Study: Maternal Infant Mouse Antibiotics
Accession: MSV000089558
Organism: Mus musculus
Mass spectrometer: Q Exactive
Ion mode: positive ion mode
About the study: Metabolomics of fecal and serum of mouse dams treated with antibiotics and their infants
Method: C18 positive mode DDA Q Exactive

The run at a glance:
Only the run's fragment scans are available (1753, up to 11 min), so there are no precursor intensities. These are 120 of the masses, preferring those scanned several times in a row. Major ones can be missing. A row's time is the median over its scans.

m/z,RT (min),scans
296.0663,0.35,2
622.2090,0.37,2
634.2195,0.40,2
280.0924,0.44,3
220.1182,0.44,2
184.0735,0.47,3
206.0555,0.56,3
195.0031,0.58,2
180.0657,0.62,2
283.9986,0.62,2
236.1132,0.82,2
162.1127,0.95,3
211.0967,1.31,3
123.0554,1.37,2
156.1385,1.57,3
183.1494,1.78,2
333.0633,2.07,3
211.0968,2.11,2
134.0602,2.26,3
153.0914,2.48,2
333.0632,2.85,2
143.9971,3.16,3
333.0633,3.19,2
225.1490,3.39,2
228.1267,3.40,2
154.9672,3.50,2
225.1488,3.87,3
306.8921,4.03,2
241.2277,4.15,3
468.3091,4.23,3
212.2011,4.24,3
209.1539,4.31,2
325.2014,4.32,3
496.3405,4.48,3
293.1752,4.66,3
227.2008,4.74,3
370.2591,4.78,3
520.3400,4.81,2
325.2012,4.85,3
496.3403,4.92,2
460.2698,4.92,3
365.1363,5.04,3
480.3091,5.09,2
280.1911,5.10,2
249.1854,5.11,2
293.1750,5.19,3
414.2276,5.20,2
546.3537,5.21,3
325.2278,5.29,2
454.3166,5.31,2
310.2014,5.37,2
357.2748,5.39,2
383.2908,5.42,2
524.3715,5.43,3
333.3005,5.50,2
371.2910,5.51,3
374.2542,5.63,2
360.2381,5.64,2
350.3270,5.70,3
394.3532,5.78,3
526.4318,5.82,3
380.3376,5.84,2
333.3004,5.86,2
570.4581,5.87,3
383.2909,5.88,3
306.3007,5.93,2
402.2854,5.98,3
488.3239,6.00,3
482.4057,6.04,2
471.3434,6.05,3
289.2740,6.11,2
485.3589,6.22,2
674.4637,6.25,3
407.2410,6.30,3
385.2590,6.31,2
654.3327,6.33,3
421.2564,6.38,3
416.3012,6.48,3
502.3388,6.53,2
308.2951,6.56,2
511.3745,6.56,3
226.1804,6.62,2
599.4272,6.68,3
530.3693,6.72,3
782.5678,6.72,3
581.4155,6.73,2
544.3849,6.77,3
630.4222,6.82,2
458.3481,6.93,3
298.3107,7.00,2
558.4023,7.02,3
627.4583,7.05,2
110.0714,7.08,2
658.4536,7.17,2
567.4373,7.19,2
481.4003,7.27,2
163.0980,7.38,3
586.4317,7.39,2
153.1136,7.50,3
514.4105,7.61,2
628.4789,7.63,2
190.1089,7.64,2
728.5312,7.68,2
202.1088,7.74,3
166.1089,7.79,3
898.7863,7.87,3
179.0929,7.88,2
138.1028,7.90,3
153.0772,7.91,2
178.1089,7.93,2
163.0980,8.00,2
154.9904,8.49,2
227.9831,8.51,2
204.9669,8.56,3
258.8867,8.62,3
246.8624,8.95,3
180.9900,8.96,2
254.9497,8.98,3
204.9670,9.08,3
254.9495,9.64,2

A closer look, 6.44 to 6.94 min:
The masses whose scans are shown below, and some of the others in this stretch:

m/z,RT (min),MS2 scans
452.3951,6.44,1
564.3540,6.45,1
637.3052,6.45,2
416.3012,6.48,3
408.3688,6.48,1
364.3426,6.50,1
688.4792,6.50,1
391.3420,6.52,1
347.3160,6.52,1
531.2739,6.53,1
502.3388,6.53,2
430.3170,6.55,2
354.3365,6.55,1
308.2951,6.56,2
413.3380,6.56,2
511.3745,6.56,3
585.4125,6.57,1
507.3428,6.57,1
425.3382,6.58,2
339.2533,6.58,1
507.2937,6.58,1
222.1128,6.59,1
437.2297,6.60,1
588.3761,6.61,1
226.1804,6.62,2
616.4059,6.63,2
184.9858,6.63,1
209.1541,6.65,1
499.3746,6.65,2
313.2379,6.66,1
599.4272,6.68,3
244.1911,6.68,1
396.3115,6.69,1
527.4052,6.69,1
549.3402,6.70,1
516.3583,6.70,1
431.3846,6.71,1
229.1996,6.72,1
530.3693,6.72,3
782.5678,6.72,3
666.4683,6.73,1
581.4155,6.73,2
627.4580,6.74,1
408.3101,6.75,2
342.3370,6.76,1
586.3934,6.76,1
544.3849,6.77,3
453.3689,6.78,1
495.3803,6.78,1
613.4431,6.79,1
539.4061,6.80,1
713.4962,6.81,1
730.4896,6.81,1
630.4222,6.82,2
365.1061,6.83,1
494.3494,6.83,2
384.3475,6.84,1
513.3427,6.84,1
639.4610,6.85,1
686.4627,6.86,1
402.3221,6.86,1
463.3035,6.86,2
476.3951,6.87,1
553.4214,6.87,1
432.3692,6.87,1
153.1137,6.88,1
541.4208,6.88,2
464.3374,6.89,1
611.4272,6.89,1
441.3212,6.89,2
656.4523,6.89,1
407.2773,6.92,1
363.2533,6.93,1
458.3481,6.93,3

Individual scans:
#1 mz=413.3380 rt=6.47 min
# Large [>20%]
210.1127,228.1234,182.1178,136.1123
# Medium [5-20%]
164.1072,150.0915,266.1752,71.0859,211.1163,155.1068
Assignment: Ion formula probably C23H45N2O4+.
Annotated peaks:
- 71.0859 C5H11+
- 136.1123 C9H14N+
- 150.0915 C9H12NO+
- 155.1068 C9H15O2+
- 164.1072 C10H14NO+
- 182.1178 C10H16NO2+
- 210.1127 C11H16NO3+
- 228.1234 C11H18NO4+

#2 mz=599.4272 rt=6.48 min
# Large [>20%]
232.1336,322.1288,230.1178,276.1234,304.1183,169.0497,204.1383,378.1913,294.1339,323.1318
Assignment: By mass alone: 169.0497 C8H9O4+. No confident formula. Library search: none.

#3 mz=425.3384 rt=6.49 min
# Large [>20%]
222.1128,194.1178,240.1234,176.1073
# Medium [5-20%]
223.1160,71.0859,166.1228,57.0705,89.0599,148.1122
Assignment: Ion C24H45N2O4+, likely [M+NH4]+ of C24H41NO4; structure open.
Annotated peaks:
- 57.0705 C4H9+
- 71.0859 C5H11+
- 148.1122 C10H14N+
- 166.1228 C10H16NO+
- 176.1073 C11H14NO+
- 194.1178 C11H16NO2+
- 222.1128 C12H16NO3+
- 240.1234 C12H18NO4+

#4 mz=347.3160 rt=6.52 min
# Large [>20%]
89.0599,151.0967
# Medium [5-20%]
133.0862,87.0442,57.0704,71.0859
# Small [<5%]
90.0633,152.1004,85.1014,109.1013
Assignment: [M+H]+ of C20H42O4; probably 2-[2-(2-tetradecoxyethoxy)ethoxy]ethanol, CCCCCCCCCCCCCCOCCOCCOCCO or a near isomer.
Annotated peaks:
- 57.0704 C4H9+
- 71.0859 C5H11+
- 87.0442 C4H7O2+
- 151.0967 C6H15O4+

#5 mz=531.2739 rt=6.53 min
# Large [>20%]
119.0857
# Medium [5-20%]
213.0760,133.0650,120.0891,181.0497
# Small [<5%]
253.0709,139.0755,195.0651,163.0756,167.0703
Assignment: Ranked ion formulas (unconfirmed): C25H43N2O8S+ 0.63; C33H39O6+ 0.29. If C25H43N2O8S+: fragments: 253.0709 C12H13O6+, 213.0760 C10H13O5+, 181.0497 C9H9O4+, 139.0755 C8H11O2+, 133.0650 C9H9O+, 119.0857 C9H11+. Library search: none.

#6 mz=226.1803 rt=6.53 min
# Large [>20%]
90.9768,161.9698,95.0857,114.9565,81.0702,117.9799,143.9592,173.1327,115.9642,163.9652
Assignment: Ion formula C13H24NO2+; adduct and structure open. A better scan would help confirm this. Much of the strong signal is not assigned to this ion.

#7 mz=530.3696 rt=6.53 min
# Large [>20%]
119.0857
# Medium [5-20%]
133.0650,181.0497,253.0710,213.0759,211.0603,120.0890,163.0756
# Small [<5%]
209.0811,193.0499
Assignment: Ion formula probably C28H52NO8+.
Annotated peaks:
- 119.0857 C9H11+
- 133.0650 C9H9O+
- 163.0756 C10H11O2+
- 181.0497 C9H9O4+
- 193.0499 C10H9O4+
- 209.0811 C11H13O4+
- 211.0603 C10H11O5+
- 213.0759 C10H13O5+
- 253.0710 C12H13O6+

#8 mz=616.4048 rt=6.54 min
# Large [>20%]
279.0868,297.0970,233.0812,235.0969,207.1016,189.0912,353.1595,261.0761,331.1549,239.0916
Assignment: No confident formula. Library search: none.

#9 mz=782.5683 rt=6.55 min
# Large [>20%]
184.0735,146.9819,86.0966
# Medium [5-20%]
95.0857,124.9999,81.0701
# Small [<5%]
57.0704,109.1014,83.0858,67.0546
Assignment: Ion formula C42H82NNaO8P+; adduct and structure open.
Annotated peaks:
- 57.0704 C4H9+
- 81.0701 C6H9+
- 86.0966 C5H12N+
- 95.0857 C7H11+
- 146.9819 C2H5NaO4P+

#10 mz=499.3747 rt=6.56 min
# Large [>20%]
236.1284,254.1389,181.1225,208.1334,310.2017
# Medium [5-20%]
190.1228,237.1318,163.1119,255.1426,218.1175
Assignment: Ion formula probably C27H51N2O6+.
Annotated peaks:
- 163.1119 C11H15O+
- 181.1225 C11H17O2+
- 190.1228 C12H16NO+
- 208.1334 C12H18NO2+
- 218.1175 C13H16NO2+
- 236.1284 C13H18NO3+
- 254.1389 C13H20NO4+
- 310.2017 C17H28NO4+

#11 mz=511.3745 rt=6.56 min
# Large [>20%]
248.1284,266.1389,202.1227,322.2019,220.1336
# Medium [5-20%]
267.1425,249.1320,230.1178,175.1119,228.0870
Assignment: Ranked ion formulas (unconfirmed): C28H51N2O6+ 0.63. If C28H51N2O6+: assigned product ions: 322.2019 C18H28NO4+, 266.1389 C14H20NO4+, 248.1284 C14H18NO3+, 230.1178 C14H16NO2+, 228.0870 C10H14NO5+, 220.1336 C13H18NO2+, 202.1227 C13H16NO+, 175.1119 C12H15O+. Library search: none.

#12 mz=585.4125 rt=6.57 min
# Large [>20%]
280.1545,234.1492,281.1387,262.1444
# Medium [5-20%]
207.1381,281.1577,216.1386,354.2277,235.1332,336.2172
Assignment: Ranked ion formulas (unconfirmed): C31H57N2O8+ 0.13. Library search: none.

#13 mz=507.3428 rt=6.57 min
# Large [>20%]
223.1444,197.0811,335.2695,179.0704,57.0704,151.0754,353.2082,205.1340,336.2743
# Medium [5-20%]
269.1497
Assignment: By mass alone: 57.0704 C4H9+. Ranked ion formulas (unconfirmed): C28H47N2O6+ 0.43. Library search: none.

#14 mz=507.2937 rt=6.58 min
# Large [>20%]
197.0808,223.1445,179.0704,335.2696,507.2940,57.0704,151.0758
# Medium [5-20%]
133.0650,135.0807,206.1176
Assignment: By mass alone: 151.0758 C9H11O2+, 135.0807 C9H11O+. No confident formula. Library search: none.

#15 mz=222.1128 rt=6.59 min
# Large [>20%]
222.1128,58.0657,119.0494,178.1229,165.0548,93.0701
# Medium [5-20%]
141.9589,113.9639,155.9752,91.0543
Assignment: Ion formula C12H16NO3+; adduct and structure open.
Annotated peaks:
- 58.0657 C3H8N+
- 91.0543 C7H7+
- 93.0701 C7H9+
- 119.0494 C8H7O+
- 165.0548 C9H9O3+ loss of C3H7N
- 178.1229 C11H16NO+ loss of CO2
- 222.1128 precursor

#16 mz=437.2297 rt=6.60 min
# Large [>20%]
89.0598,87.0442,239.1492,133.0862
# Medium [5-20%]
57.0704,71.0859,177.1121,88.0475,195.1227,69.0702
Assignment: By mass alone: 133.0862 C6H13O3+, 89.0598 C4H9O2+, 87.0442 C4H7O2+, 71.0859 C5H11+, 69.0702 C5H9+. Commonly read as 133.0862 (polyethylene glycol unit), 89.0598 (polyethylene glycol unit), though other structures fit. Ranked ion formulas (unconfirmed): C20H38O8P+ 0.24. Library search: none.

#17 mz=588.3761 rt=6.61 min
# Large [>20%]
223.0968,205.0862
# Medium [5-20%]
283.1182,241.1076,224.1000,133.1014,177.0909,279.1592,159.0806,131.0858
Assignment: By mass alone: 133.1014 C10H13+, 131.0858 C10H11+. Ranked ion formulas (unconfirmed): C30H54NO10+ 0.11. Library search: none.

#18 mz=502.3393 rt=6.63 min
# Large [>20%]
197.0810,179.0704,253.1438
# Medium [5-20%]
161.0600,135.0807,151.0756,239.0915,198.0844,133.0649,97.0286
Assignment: Ion formula probably C26H48NO8+.
Annotated peaks:
- 97.0286 C5H5O2+
- 133.0649 C9H9O+
- 135.0807 C9H11O+
- 151.0756 C9H11O2+
- 161.0600 C10H9O2+
- 179.0704 C10H11O3+
- 197.0810 C10H13O4+
- 239.0915 C12H15O5+
- 253.1438 C14H21O4+

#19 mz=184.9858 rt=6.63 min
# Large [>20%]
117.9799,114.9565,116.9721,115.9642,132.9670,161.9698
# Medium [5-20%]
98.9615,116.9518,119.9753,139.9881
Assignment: Likely inorganic or metal-containing ion.

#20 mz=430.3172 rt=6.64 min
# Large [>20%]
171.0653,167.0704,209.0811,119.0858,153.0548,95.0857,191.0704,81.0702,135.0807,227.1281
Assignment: By mass alone: 171.0653 C8H11O4+, 167.0704 C9H11O3+, 153.0548 C8H9O3+, 135.0807 C9H11O+, 119.0858 C9H11+, 95.0857 C7H11+, 81.0702 C6H9+. No confident formula. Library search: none.

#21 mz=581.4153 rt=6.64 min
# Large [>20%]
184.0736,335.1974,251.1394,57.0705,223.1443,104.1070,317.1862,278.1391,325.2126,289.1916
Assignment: By mass alone: 104.1070 C5H14NO+. Commonly read as 104.1070 (choline), though other structures fit. No confident formula. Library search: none.

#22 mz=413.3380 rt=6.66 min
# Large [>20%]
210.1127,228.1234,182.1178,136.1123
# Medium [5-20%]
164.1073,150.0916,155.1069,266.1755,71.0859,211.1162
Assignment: Ion formula probably C23H45N2O4+.
Annotated peaks:
- 71.0859 C5H11+
- 136.1123 C9H14N+
- 150.0916 C9H12NO+
- 155.1069 C9H15O2+
- 164.1073 C10H14NO+
- 182.1178 C10H16NO2+
- 210.1127 C11H16NO3+
- 228.1234 C11H18NO4+

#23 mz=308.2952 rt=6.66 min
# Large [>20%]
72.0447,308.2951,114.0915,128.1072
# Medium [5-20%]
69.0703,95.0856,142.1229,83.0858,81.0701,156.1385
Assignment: Tentatively the lipid FA 18:2 amide of dimethylamine (C20H37NO, [M+H]+).
Annotated peaks:
- 69.0703 C5H9+
- 72.0447 C3H6NO+
- 81.0701 C6H9+
- 83.0858 C6H11+
- 95.0856 C7H11+
- 114.0915 C6H12NO+
- 128.1072 C7H14NO+
- 142.1229 C8H16NO+
- 156.1385 C9H18NO+
- 308.2951 precursor

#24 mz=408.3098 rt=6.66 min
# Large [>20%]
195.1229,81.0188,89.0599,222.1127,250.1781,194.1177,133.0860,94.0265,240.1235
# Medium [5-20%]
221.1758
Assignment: By mass alone: 133.0860 C6H13O3+, 89.0599 C4H9O2+. Commonly read as 133.0860 (polyethylene glycol unit), 89.0599 (polyethylene glycol unit), though other structures fit. No confident formula. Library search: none.

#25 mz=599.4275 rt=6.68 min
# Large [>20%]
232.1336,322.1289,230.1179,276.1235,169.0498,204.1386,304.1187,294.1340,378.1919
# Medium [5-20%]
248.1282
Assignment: By mass alone: 169.0498 C8H9O4+. No confident formula. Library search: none.

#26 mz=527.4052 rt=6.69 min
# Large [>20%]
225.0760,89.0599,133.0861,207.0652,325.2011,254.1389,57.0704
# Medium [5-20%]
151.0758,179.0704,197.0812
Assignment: By mass alone: 151.0758 C9H11O2+, 133.0861 C6H13O3+, 89.0599 C4H9O2+, 57.0704 C4H9+. Commonly read as 133.0861 (polyethylene glycol unit), 89.0599 (polyethylene glycol unit), though other structures fit. No confident formula. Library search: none.

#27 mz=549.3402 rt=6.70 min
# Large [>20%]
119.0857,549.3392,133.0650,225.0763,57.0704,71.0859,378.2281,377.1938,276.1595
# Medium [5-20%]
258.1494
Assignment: Ion formula probably C29H50NaO8+. A better scan would help confirm this.
Annotated peaks:
- 57.0704 C4H9+
- 71.0859 C5H11+
- 119.0857 C9H11+
- 133.0650 C9H9O+
- 225.0763 C11H13O5+
- 377.1938 C19H30NaO6+
- 549.3392 precursor

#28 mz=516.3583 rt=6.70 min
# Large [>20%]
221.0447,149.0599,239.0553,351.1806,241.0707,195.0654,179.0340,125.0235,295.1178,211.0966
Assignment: By mass alone: 125.0235 C6H5O3+. No confident formula. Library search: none.

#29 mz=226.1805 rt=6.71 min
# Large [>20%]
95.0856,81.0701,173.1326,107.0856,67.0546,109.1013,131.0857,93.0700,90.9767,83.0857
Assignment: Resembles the [M+H-H2O]+ spectrum of Brassylic acid (O=C(O)CCCCCCCCCCCC(=O)O, m/z 227.1642); the precursor differs by +HN -O. Ion formula C13H24NO2+. Reads as O replaced by NH (such as acid to amide). Treat the relationship as a lead only.
Annotated peaks:
- 81.0701 C6H9+
- 83.0857 C6H11+
- 93.0700 C7H9+
- 95.0856 C7H11+
- 107.0856 C8H11+
- 109.1013 C8H13+
- 131.0857 C10H11+
- 173.1326 C13H17+ loss of 2 H2O + NH3

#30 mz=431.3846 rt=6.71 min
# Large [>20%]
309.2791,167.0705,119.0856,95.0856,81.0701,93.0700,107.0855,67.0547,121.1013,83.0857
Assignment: Ranked ion formulas (unconfirmed): C24H51N2O4+ 0.61. If right, neutral C24H47NO4, [M+NH4]+. If C24H51N2O4+: fragment formulas: 167.0705 C9H11O3+, 121.1013 C9H13+, 119.0856 C9H11+, 107.0855 C8H11+, 95.0856 C7H11+, 93.0700 C7H9+, 83.0857 C6H11+, 81.0701 C6H9+, 67.0547 C5H7+. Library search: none.

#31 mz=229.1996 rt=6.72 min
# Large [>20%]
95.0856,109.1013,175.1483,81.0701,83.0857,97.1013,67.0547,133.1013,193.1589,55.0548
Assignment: Ion formula C13H26NO2+; adduct and structure open. The selected precursor is its M+1 isotope peak.

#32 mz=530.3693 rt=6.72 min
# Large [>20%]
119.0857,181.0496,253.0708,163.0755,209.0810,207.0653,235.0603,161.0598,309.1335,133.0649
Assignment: Ion formula probably C28H52NO8+.
Annotated peaks:
- 119.0857 C9H11+
- 133.0649 C9H9O+
- 161.0598 C10H9O2+
- 163.0755 C10H11O2+
- 181.0496 C9H9O4+
- 207.0653 C11H11O4+
- 209.0810 C11H13O4+
- 235.0603 C12H11O5+
- 253.0708 C12H13O6+

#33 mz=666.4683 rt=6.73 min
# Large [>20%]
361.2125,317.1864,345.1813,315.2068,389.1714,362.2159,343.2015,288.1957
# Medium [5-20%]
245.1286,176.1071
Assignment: No confident formula. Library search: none.

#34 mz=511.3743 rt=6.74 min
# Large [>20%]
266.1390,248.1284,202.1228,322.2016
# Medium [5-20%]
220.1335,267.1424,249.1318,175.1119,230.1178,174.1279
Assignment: Ion formula probably C28H51N2O6+. This ion alone may not settle the call.
Annotated peaks:
- 174.1279 C12H16N+
- 175.1119 C12H15O+
- 202.1228 C13H16NO+
- 220.1335 C13H18NO2+
- 230.1178 C14H16NO2+
- 248.1284 C14H18NO3+
- 266.1390 C14H20NO4+
- 322.2016 C18H28NO4+

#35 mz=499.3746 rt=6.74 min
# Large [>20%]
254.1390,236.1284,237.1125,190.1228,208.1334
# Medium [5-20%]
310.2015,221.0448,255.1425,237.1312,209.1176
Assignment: Ion formula probably C27H51N2O6+.
Annotated peaks:
- 190.1228 C12H16NO+
- 208.1334 C12H18NO2+
- 209.1176 C12H17O3+
- 221.0448 C11H9O5+
- 236.1284 C13H18NO3+
- 237.1125 C13H17O4+
- 254.1390 C13H20NO4+
- 310.2015 C17H28NO4+

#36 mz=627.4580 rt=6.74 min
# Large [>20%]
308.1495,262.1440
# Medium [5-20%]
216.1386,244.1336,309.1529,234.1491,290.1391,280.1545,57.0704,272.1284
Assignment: Ion C34H63N2O8+, likely [M+NH4]+ of C34H59NO8; structure open. A better scan would help confirm this.
Annotated peaks:
- 57.0704 C4H9+
- 216.1386 C14H18NO+
- 234.1491 C14H20NO2+
- 244.1336 C15H18NO2+
- 262.1440 C15H20NO3+
- 272.1284 C16H18NO3+
- 280.1545 C15H22NO4+
- 290.1391 C16H20NO4+
- 308.1495 C16H22NO5+

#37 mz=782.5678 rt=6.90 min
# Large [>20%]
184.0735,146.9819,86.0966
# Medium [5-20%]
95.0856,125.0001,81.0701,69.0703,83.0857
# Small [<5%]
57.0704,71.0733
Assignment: Ion formula C42H82NNaO8P+; adduct and structure open. Likely class: Glycerophospholipids.
Annotated peaks:
- 57.0704 C4H9+
- 69.0703 C5H9+
- 81.0701 C6H9+
- 83.0857 C6H11+
- 86.0966 C5H12N+
- 95.0856 C7H11+
- 146.9819 C2H5NaO4P+

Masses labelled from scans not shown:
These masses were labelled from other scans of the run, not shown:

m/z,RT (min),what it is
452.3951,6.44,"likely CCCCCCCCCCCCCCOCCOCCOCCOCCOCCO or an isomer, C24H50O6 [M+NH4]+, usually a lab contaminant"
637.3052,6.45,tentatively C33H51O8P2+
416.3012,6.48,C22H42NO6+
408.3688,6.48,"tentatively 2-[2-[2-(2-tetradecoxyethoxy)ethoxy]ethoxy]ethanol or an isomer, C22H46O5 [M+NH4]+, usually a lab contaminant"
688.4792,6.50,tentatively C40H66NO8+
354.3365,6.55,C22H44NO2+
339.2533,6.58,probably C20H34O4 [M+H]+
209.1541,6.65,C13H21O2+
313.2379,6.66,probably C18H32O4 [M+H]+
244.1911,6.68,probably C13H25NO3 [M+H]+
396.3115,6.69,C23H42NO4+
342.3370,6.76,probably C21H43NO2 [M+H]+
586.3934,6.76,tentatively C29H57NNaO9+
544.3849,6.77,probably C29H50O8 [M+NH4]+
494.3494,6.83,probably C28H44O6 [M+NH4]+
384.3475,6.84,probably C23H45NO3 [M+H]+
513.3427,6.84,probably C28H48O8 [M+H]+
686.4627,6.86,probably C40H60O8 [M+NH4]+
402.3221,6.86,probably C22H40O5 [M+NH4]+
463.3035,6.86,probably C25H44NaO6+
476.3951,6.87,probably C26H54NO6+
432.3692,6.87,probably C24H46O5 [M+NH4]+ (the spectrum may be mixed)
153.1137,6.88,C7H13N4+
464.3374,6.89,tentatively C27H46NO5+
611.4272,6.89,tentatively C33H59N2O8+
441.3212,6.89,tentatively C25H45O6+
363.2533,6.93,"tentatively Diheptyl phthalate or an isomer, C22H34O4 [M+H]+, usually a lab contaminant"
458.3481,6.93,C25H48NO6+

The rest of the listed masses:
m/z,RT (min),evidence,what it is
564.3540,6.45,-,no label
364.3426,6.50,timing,"probably [M+NH4]+ of the molecule that gives 347.3160 (likely 2-[2-(2-tetradecoxyethoxy)ethoxy]ethanol or an isomer), usually a lab contaminant"
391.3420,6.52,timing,"probably [M+H]+ of the molecule that gives 408.3688 (C22H46O5), usually a lab contaminant"
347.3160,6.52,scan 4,"likely 2-[2-(2-tetradecoxyethoxy)ethoxy]ethanol or an isomer, C20H42O4 [M+H]+, usually a lab contaminant"
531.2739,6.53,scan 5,no label
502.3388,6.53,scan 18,tentatively C26H48NO8+
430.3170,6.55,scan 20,no label
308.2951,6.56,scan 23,"tentatively FA 18:2 amide of dimethylamine, C20H37NO [M+H]+"
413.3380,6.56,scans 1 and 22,tentatively C23H45N2O4+
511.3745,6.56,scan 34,tentatively C28H51N2O6+
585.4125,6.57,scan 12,no label
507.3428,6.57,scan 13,no label
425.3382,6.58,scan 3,probably C24H41NO4 [M+NH4]+
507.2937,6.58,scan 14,no label
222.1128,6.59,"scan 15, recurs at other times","C12H16NO3+ (perhaps background, or a peak's tail)"
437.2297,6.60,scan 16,no label
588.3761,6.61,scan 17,no label
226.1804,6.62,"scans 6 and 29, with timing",probably [M+H-H2O]+ of the molecule that gives 244.1911 (C13H25NO3)
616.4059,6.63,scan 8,no label
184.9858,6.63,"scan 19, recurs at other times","probably an inorganic or metal-containing ion (perhaps background, or a peak's tail)"
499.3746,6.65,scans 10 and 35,tentatively C27H51N2O6+
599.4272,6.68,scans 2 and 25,no label
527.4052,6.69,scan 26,no label
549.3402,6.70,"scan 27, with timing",probably [M+Na]+ of the molecule that gives 544.3849 (C29H50O8)
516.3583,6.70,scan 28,no label
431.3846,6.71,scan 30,no label
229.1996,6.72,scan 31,perhaps an isotope peak of C13H26NO2+
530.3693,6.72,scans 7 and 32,tentatively C28H52NO8+
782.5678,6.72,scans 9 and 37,C42H82NNaO8P+
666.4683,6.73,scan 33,no label
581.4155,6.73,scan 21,no label
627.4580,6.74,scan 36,probably C34H59NO8 [M+NH4]+
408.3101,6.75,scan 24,no label
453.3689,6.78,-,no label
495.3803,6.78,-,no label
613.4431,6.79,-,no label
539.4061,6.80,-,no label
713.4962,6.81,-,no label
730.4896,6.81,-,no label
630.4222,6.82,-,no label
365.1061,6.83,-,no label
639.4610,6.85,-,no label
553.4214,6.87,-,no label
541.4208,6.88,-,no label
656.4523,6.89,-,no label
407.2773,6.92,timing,probably [M+Na]+ of the molecule that gives 402.3221 (C22H40O5)

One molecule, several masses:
- At 6.48 min, 2 masses probably come from one molecule, tentatively 2-[2-[2-(2-tetradecoxyethoxy)ethoxy]ethoxy]ethanol or an isomer (C22H46O5), usually a lab contaminant: 408.3688 [M+NH4]+ and 391.3420 [M+H]+.
- At 6.52 min, 2 masses probably come from one molecule, likely 2-[2-(2-tetradecoxyethoxy)ethoxy]ethanol or an isomer (C20H42O4), usually a lab contaminant: 347.3160 [M+H]+ and 364.3426 [M+NH4]+.
- At 6.68 min, 2 masses probably come from one molecule, C13H25NO3: 244.1911 [M+H]+ and 226.1804 [M+H-H2O]+.
- At 6.77 min, 2 masses probably come from one molecule, C29H50O8: 544.3849 [M+NH4]+ and 549.3402 [M+Na]+.
- At 6.86 min, 2 masses probably come from one molecule, C22H40O5: 402.3221 [M+NH4]+ and 407.2773 [M+Na]+.